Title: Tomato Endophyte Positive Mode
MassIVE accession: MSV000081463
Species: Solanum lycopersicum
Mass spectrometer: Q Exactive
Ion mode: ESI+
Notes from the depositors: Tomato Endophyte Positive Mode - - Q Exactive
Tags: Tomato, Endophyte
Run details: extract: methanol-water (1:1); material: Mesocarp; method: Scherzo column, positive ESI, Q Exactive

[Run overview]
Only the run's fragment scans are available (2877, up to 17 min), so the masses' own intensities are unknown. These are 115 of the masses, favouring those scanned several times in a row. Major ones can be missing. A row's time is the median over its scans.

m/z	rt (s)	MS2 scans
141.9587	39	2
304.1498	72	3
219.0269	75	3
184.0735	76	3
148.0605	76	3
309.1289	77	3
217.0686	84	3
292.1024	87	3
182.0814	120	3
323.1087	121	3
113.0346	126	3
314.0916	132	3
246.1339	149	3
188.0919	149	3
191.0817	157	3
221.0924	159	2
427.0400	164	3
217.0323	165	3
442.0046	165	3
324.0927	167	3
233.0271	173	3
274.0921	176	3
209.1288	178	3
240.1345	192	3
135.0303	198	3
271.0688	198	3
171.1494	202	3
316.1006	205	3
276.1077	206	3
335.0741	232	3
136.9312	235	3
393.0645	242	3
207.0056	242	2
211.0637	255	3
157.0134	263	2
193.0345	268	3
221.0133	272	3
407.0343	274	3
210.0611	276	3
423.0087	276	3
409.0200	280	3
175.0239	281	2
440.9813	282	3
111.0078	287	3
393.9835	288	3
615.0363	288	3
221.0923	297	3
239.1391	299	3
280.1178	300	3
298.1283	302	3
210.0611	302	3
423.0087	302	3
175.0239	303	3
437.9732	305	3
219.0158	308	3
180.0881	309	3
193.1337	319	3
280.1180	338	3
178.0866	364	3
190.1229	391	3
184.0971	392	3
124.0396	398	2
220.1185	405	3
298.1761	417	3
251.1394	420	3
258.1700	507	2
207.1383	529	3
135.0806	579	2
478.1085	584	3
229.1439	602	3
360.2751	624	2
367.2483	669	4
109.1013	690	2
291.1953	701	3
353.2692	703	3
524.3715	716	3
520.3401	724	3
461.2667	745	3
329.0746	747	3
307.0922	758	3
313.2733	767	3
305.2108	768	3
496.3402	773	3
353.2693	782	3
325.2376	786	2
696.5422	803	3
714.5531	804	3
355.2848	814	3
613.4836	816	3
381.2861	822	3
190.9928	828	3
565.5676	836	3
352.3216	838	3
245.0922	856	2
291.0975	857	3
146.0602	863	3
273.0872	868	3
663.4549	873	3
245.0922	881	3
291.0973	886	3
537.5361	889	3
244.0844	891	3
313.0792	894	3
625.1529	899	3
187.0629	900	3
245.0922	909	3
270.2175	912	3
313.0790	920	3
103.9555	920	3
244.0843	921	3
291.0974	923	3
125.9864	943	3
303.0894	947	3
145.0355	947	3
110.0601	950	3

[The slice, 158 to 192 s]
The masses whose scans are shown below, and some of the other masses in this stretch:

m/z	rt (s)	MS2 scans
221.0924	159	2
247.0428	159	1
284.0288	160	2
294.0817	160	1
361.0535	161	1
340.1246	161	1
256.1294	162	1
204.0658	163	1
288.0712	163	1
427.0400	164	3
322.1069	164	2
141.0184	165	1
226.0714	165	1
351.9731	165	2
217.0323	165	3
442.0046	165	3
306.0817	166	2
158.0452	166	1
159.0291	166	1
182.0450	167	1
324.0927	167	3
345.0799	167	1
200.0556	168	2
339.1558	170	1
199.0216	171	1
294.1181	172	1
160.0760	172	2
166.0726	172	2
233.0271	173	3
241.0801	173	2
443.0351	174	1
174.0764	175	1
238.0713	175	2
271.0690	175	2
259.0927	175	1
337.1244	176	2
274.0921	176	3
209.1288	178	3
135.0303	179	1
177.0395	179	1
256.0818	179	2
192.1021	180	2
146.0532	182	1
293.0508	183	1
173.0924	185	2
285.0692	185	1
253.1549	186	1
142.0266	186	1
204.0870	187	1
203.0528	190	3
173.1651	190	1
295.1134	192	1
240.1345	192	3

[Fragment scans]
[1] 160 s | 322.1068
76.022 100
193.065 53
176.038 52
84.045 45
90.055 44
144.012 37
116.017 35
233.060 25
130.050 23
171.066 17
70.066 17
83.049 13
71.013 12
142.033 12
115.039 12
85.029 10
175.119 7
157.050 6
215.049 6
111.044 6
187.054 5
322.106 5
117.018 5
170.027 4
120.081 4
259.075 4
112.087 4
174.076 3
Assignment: Ion C11H20N3O6S+, likely [M+H]+ of C11H19N3O6S; structure open. Likely class: Carboxylic acids and derivatives.
Fragment ions:
322.106: precursor
233.060: C8H13N2O4S+ (C3H7NO2 lost)
215.049: C8H11N2O3S+
193.065: C6H13N2O3S+
187.054: C7H11N2O2S+
176.038: C6H10NO3S+
171.066: C8H11O4+
170.027: C7H8NO2S+
157.050: C7H9O4+
144.012: C5H6NO2S+
142.033: C6H8NOS+
130.050: C5H8NO3+
116.017: C4H6NOS+
115.039: C5H7O3+
111.044: C6H7O2+
90.055: C3H8NO2+
85.029: C4H5O2+
84.045: C4H6NO+
83.049: C5H7O+
76.022: C2H6NS+
71.013: C3H3O2+
70.066: C4H8N+
Candidates for C11H19N3O6S [M+H]+, with the chance of each:
COC(=O)CNC(=O)C(CS)NC(=O)CCC(N)C(=O)O 0.44
something else 0.56

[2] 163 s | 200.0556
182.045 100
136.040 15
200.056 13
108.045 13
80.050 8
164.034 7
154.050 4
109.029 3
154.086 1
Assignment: Ion C8H10NO5+, likely [M+H]+ of C8H9NO5; structure open.
Fragment ions:
200.056: precursor
182.045: C8H8NO4+ (H2O lost)
164.034: C8H6NO3+ (2 H2O lost)
136.040: C7H6NO2+ (CH2O2 + H2O lost)
108.045: C6H6NO+ (C2H4O4 lost)
80.050: C5H6N+
Candidates for C8H9NO5 [M+H]+, with the chance of each:
3-hydroxy-4,5-bis(hydroxymethyl)pyridine-2-carboxylic acid, O=C(O)c1ncc(CO)c(CO)c1O 0.14
something else 0.86

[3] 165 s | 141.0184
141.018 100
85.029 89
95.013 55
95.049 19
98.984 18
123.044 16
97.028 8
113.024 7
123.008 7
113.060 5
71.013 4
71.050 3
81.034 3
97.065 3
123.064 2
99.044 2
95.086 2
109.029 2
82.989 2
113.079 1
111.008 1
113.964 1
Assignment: Composition C6H5O4+; not identified further.
Fragment ions:
141.018: precursor
113.024: C5H5O3+ (CO lost)
97.028: C5H5O2+ (CO2 lost)
95.013: C5H3O2+ (CH2O2 lost)
85.029: C4H5O2+ (C2O2 lost)
71.013: C3H3O2+ (C3H2O2 lost)
Candidates for C6H4O4 [M+H]+, with the chance of each:
3,5-dihydroxycyclohexa-3,5-diene-1,2-dione, O=C1C=C(O)C=C(O)C1=O 0.18
Plantarone, O=c1cc2oc(c1)OOC2 0.04
something else 0.78

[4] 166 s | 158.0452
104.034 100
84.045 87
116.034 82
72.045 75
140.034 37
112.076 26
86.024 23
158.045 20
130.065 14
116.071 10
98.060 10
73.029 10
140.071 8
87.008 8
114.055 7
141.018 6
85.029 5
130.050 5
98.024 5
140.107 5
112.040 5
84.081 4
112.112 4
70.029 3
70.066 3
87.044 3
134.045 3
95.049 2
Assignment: Composition C6H8NO4+; not identified further.
Fragment ions:
158.045: precursor
141.018: C6H5O4+ (NH3 lost)
140.034: C6H6NO3+ (H2O lost)
130.050: C5H8NO3+ (CO lost)
116.034: C4H6NO3+ (C2H2O lost)
114.055: C5H8NO2+ (CO2 lost)
112.040: C5H6NO2+ (CH2O2 lost)
104.034: C3H6NO3+ (C3H2O lost)
98.024: C4H4NO2+ (C2H4O2 lost)
87.008: C3H3O3+ (C3H5NO lost)
86.024: C3H4NO2+ (C3H4O2 lost)
85.029: C4H5O2+ (C2H3NO2 lost)
84.045: C4H6NO+ (C2H2O3 lost)
73.029: C3H5O2+ (C3H3NO2 lost)
72.045: C3H6NO+ (C3H2O3 lost)
Candidates for C6H9NO5 [M+H-H2O]+, with the chance of each:
3-(2-carboxyethylamino)-3-oxopropanoic acid, O=C(O)CCNC(=O)CC(=O)O (in silico) 0.13
something else 0.87

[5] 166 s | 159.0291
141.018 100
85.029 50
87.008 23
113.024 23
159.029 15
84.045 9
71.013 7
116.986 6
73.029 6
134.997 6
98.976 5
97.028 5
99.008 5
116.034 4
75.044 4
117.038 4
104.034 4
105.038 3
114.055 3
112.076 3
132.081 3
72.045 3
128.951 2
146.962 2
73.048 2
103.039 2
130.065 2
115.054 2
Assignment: Composition C6H7O5+; not identified further.
Fragment ions:
159.029: precursor
141.018: C6H5O4+ (H2O lost)
113.024: C5H5O3+ (CH2O2 lost)
99.008: C4H3O3+ (C2H4O2 lost)
97.028: C5H5O2+ (CH2O3 lost)
87.008: C3H3O3+ (C3H4O2 lost)
85.029: C4H5O2+ (C2H2O3 lost)
75.044: C3H7O2+ (C3O3 lost)
73.029: C3H5O2+ (C3H2O3 lost)
71.013: C3H3O2+ (C3H4O3 lost)

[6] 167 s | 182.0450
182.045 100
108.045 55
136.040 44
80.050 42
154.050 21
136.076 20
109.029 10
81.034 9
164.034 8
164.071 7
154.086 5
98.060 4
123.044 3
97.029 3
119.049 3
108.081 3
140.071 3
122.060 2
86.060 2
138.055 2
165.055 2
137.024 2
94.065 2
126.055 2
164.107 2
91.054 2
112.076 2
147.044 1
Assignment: Appears at about the same time as scan 2, and the two masses fit one molecule, C8H9NO5, as [M+H]+ there and [M+H-H2O]+ here. So this ion is probably C8H8NO4+.
Fragment ions:
182.045: precursor
164.034: C8H6NO3+ (H2O lost)
154.050: C7H8NO3+ (CO lost)
136.040: C7H6NO2+ (CH2O2 lost)
123.044: C7H7O2+ (CHNO2 lost)
109.029: C6H5O2+ (C2H3NO2 lost)
108.045: C6H6NO+ (C2H2O3 lost)
98.060: C5H8NO+ (C3O3 lost)
97.029: C5H5O2+ (C3H3NO2 lost)
81.034: C5H5O+
80.050: C5H6N+

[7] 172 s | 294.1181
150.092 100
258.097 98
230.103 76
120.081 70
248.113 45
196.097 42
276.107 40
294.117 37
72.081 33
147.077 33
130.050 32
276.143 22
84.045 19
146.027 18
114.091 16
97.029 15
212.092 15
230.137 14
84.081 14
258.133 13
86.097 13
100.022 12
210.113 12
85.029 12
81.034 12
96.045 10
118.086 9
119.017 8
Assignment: Ion C11H20NO8+, likely [M+H]+ of C11H19NO8; structure open.
Fragment ions:
294.117: precursor
276.107: C11H18NO7+ (H2O lost)
258.097: C11H16NO6+ (2 H2O lost)
248.113: C10H18NO6+ (CH2O2 lost)
230.103: C10H16NO5+ (CH2O2 + H2O lost)
212.092: C10H14NO4+
196.097: C10H14NO3+
150.092: C9H12NO+
130.050: C5H8NO3+
120.081: C8H10N+
118.086: C5H12NO2+
114.091: C6H12NO+
97.029: C5H5O2+
96.045: C5H6NO+
86.097: C5H12N+
85.029: C4H5O2+
84.081: C5H10N+
84.045: C4H6NO+
81.034: C5H5O+
72.081: C4H10N+
Candidates for C11H19NO8 [M+H]+, with the chance of each:
CC(C)C(NC(=O)C1OC(O)C(O)C(O)C1O)C(=O)O (in silico) 0.12
CC(C)C(NC(=O)C(O)C(O)C(O)C(O)C=O)C(=O)O (in silico) 0.04
something else 0.84

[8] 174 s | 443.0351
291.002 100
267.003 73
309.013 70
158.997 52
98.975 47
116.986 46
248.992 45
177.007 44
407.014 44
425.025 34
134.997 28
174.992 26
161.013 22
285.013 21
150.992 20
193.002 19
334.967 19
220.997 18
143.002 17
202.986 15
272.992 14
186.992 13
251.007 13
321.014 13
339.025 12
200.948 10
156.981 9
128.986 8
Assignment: Neutral losses: H2O to 425.025, 2 H2O to 407.014, C6H8O6 to 267.003. Candidate ion formulas, none certain: C11H15N4O13S+ 0.22. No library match.

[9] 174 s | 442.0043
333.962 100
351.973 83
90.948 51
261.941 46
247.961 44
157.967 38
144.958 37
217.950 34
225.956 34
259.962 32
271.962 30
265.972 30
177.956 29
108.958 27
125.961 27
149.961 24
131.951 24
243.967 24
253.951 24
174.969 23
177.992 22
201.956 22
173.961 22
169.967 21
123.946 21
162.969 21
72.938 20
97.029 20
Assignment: Reads as inorganic or metal-containing ion.

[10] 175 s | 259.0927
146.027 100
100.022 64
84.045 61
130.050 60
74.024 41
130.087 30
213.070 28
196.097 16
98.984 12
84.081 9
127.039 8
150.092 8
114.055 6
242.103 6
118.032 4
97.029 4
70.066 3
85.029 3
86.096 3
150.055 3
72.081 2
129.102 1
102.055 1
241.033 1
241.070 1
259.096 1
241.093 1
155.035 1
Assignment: Composition C10H15N2O6+; not identified further. A better scan would help confirm this.

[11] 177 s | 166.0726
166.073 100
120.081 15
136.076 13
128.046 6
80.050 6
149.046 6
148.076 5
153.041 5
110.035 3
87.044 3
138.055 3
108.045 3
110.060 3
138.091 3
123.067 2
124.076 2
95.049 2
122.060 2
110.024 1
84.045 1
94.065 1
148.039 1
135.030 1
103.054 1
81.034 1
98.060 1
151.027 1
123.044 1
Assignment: Ion C6H8N5O+, likely [M+H]+ of C6H7N5O; structure open.

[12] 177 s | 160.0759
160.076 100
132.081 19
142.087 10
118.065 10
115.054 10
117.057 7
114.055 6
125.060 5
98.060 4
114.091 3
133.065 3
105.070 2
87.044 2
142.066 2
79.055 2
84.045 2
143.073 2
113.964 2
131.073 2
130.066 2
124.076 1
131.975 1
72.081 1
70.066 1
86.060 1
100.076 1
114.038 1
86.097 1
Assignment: Ion C10H10NO+, likely [M+H]+ of C10H9NO; structure open.
Fragment ions:
160.076: precursor
142.066: C10H8N+ (H2O lost)
133.065: C9H9O+ (HCN lost)
132.081: C9H10N+ (CO lost)
130.066: C9H8N+ (CH2O lost)
118.065: C8H8N+ (C2H2O lost)
117.057: C8H7N+•
115.054: C9H7+ (CH3NO lost)
105.070: C8H9+ (C2HNO lost)
84.045: C4H6NO+ (C6H4 lost)
79.055: C6H7+ (C4H3NO lost)

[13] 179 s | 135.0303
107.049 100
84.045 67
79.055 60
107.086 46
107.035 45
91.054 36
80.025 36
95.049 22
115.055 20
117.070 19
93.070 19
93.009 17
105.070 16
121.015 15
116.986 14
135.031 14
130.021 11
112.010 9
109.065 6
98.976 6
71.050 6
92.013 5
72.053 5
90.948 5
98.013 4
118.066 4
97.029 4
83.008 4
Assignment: Ion formula probably C5H3N4O+. Another ion of the same compound would help confirm this. Much of the strong signal is not assigned to this ion.

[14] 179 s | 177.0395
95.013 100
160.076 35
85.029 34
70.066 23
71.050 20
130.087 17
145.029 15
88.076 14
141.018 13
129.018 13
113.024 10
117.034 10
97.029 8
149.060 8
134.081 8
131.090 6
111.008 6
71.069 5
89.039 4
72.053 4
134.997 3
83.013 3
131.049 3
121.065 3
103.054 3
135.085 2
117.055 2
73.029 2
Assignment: Neutral losses: 2 H2O to 141.018. Small ions: 113.024 C5H5O3+, 111.008 C5H3O3+, 97.029 C5H5O2+, 85.029 C4H5O2+, 71.050 C4H7O+. Formula: undetermined. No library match.

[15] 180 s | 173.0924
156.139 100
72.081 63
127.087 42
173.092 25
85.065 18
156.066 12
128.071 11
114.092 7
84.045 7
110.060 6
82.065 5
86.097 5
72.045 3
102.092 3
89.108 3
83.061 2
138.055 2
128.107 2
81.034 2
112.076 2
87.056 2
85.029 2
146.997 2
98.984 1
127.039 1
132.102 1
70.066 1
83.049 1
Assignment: Ion formula probably C7H13N2O3+.
Fragment ions:
173.092: precursor
156.066: C7H10NO3+ (NH3 lost)
128.071: C6H10NO2+ (CH3NO lost)
127.087: C6H11N2O+ (CH2O2 lost)
114.092: C6H12NO+ (CHNO2 lost)
110.060: C6H8NO+ (CH5NO2 lost)
86.097: C5H12N+ (C2HNO3 lost)
85.065: C5H9O+ (C2H4N2O2 lost)
84.045: C4H6NO+ (C3H7NO2 lost)
82.065: C5H8N+ (C2H5NO3 lost)
72.081: C4H10N+

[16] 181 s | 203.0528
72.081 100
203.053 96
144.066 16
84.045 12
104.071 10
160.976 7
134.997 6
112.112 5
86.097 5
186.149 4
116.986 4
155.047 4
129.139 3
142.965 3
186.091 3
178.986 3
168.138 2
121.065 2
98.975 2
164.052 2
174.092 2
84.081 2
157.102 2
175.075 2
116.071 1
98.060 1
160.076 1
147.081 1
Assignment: Ion formula probably C6H12NaO6+. A better scan would help confirm this. Much of the strong signal is not assigned to this ion.

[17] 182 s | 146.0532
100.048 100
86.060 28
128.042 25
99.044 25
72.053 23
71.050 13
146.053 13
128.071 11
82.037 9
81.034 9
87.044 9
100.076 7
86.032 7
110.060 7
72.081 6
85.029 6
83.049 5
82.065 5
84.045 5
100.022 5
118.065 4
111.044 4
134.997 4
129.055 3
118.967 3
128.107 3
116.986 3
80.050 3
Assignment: Composition C6H9O4+; not identified further. What was isolated is the M+1 isotope of that ion.

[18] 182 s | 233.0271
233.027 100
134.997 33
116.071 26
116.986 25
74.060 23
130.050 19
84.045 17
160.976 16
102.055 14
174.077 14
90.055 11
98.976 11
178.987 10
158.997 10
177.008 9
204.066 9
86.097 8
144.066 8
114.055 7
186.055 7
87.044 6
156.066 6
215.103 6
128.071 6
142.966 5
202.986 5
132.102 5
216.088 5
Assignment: Formula: undetermined. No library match.

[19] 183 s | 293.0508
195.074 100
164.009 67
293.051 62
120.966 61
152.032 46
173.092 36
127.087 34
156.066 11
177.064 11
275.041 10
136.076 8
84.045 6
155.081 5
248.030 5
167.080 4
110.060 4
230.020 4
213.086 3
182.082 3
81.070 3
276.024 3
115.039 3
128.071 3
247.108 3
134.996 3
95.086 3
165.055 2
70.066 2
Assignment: Ion C7H15N2NaO7P+, likely [M+Na]+ of C7H15N2O7P; structure open. Likely class: Carboxylic acids and derivatives. Another ion of the same compound would help confirm this.
Fragment ions:
293.051: precursor
275.041: C7H13N2NaO6P+ (H2O lost)
248.030: C6H12NNaO6P+ (CH3NO lost)
195.074: C7H12N2NaO3+ (H3PO4 lost)
164.009: C2H8NNaO4P+
156.066: C7H10NO3+
155.081: C7H11N2O2+
152.032: C5H7NNaO3+
127.087: C6H11N2O+
84.045: C4H6NO+

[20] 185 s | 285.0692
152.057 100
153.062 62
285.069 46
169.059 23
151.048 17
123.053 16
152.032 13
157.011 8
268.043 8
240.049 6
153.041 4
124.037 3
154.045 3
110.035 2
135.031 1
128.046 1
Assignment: Ion formula probably C9H14N2NaO7+.

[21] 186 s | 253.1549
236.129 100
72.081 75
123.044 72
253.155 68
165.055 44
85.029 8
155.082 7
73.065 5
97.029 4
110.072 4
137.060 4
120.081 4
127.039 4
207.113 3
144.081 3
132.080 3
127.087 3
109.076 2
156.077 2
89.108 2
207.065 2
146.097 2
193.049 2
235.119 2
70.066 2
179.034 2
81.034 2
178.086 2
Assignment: Likely N-(4-aminobutyl)-3-(3,4-dihydroxyphenyl)propanimidic acid, NCCCCNC(=O)CCc1ccc(O)c(O)c1 (C13H20N2O3, [M+H]+). Likely class: Phenols.
Fragment ions:
253.155: precursor
236.129: C13H18NO3+ (NH3 lost)
165.055: C9H9O3+ (piece *C(=O)CCc1ccc(O)c(O)c1)
155.082: C7H11N2O2+ (C6H10O lost)
123.044: C7H7O2+ (piece *Cc1ccc(O)c(O)c1)
97.029: C5H5O2+
85.029: C4H5O2+
73.065: C4H9O+
72.081: C4H10N+ (piece *CCCCN)
Candidates for C13H20N2O3 [M+H]+, with the chance of each:
N-(4-aminobutyl)-3-(3,4-dihydroxyphenyl)propanimidic acid, NCCCCNC(=O)CCc1ccc(O)c(O)c1 0.76
something else 0.24

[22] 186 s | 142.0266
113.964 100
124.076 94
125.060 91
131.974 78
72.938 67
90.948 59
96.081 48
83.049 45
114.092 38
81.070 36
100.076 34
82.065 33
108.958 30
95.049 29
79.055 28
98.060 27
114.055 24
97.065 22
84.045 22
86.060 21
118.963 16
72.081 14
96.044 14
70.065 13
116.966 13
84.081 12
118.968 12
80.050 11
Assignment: Formula: undetermined. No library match.

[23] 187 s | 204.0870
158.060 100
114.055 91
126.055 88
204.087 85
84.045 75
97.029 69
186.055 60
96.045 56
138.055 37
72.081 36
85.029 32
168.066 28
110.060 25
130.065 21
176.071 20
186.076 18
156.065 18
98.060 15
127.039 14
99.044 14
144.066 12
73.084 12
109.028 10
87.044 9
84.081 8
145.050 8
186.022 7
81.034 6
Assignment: Composition C8H14NO5+; not identified further.
Fragment ions:
204.087: precursor
186.076: C8H12NO4+ (H2O lost)
168.066: C8H10NO3+ (2 H2O lost)
156.065: C7H10NO3+ (CH4O2 lost)
145.050: C6H9O4+ (C2H5NO lost)
144.066: C6H10NO3+ (C2H4O2 lost)
138.055: C7H8NO2+
127.039: C6H7O3+ (C2H7NO2 lost)
126.055: C6H8NO2+ (C2H6O3 lost)
114.055: C5H8NO2+ (C3H6O3 lost)
110.060: C6H8NO+ (C2H6O4 lost)
109.028: C6H5O2+
99.044: C5H7O2+
98.060: C5H8NO+
97.029: C5H5O2+
96.045: C5H6NO+
87.044: C4H7O2+
85.029: C4H5O2+
84.081: C5H10N+
84.045: C4H6NO+
81.034: C5H5O+
72.081: C4H10N+
Candidates, with the chance of each:
CC1=NC2C(O1)OC(CO)C(O)C2O as [M+H]+ 0.20
N-acetylglucosamine, CC(=O)NC1C(O)OC(CO)C(O)C1O as [M+H-H2O]+ 0.05
something else 0.75

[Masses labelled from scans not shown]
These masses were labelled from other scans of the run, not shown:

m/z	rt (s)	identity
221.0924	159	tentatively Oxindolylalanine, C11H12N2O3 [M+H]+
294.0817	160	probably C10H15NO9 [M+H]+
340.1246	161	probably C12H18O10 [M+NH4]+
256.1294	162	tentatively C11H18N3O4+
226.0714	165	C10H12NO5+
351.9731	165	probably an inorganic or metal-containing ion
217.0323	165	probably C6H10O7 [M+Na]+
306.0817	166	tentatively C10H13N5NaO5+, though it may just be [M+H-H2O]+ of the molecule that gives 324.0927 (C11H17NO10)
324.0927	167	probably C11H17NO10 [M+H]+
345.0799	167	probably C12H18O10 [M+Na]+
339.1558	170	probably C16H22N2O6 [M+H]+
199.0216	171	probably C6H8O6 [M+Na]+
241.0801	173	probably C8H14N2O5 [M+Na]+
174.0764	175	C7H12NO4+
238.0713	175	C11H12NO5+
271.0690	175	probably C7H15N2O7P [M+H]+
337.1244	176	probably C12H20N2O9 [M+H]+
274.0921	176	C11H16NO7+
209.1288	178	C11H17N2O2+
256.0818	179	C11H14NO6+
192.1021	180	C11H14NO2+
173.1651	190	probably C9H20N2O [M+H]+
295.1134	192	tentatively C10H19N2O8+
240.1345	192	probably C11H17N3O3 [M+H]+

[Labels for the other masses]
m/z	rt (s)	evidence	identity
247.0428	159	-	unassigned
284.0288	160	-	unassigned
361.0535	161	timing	probably [M+K]+ of the molecule that gives 340.1246 (C12H18O10)
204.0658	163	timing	probably [M+H-NH3]+ of the molecule that gives 221.0924 (tentatively Oxindolylalanine)
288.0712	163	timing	probably [M+H-2H2O]+ of the molecule that gives 324.0927 (C11H17NO10)
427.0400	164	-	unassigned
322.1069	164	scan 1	probably C11H19N3O6S [M+H]+
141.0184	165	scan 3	C6H5O4+
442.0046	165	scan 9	probably an inorganic or metal-containing ion
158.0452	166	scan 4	C6H8NO4+
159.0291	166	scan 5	C6H7O5+
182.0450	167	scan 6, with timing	probably [M+H-H2O]+ of the molecule that gives 200.0556 (C8H9NO5)
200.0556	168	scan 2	probably C8H9NO5 [M+H]+
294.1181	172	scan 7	probably C11H19NO8 [M+H]+
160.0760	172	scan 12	probably C10H9NO [M+H]+
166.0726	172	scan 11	probably C6H7N5O [M+H]+
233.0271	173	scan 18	unassigned
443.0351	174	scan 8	unassigned
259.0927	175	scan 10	probably C10H15N2O6+
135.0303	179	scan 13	tentatively C5H3N4O+ (the spectrum may be mixed)
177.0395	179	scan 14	unassigned
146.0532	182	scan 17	perhaps an isotope peak of C6H9O4+
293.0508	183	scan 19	probably C7H15N2O7P [M+Na]+
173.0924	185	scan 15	tentatively C7H13N2O3+
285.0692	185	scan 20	tentatively C9H14N2NaO7+
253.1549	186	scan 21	likely N-(4-aminobutyl)-3-(3,4-dihydroxyphenyl)propanimidic acid, C13H20N2O3 [M+H]+
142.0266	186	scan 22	unassigned
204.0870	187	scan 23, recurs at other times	C8H14NO5+ (perhaps background, or a peak's tail)
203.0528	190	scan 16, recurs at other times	tentatively C6H12NaO6+ (the spectrum may be mixed) (perhaps background, or a peak's tail)

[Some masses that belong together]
- At 159 s, 2 masses probably come from one molecule, tentatively Oxindolylalanine (C11H12N2O3): 221.0924 [M+H]+ and 204.0658 [M+H-NH3]+.
- At 161 s, 2 masses probably come from one molecule, C12H18O10: 340.1246 [M+NH4]+ and 361.0535 [M+K]+.
- At 167 s, 2 masses probably come from one molecule, C11H17NO10: 324.0927 [M+H]+ and 288.0712 [M+H-2H2O]+.
- At 168 s, 2 masses probably come from one molecule, C8H9NO5: 200.0556 [M+H]+ and 182.0450 [M+H-H2O]+.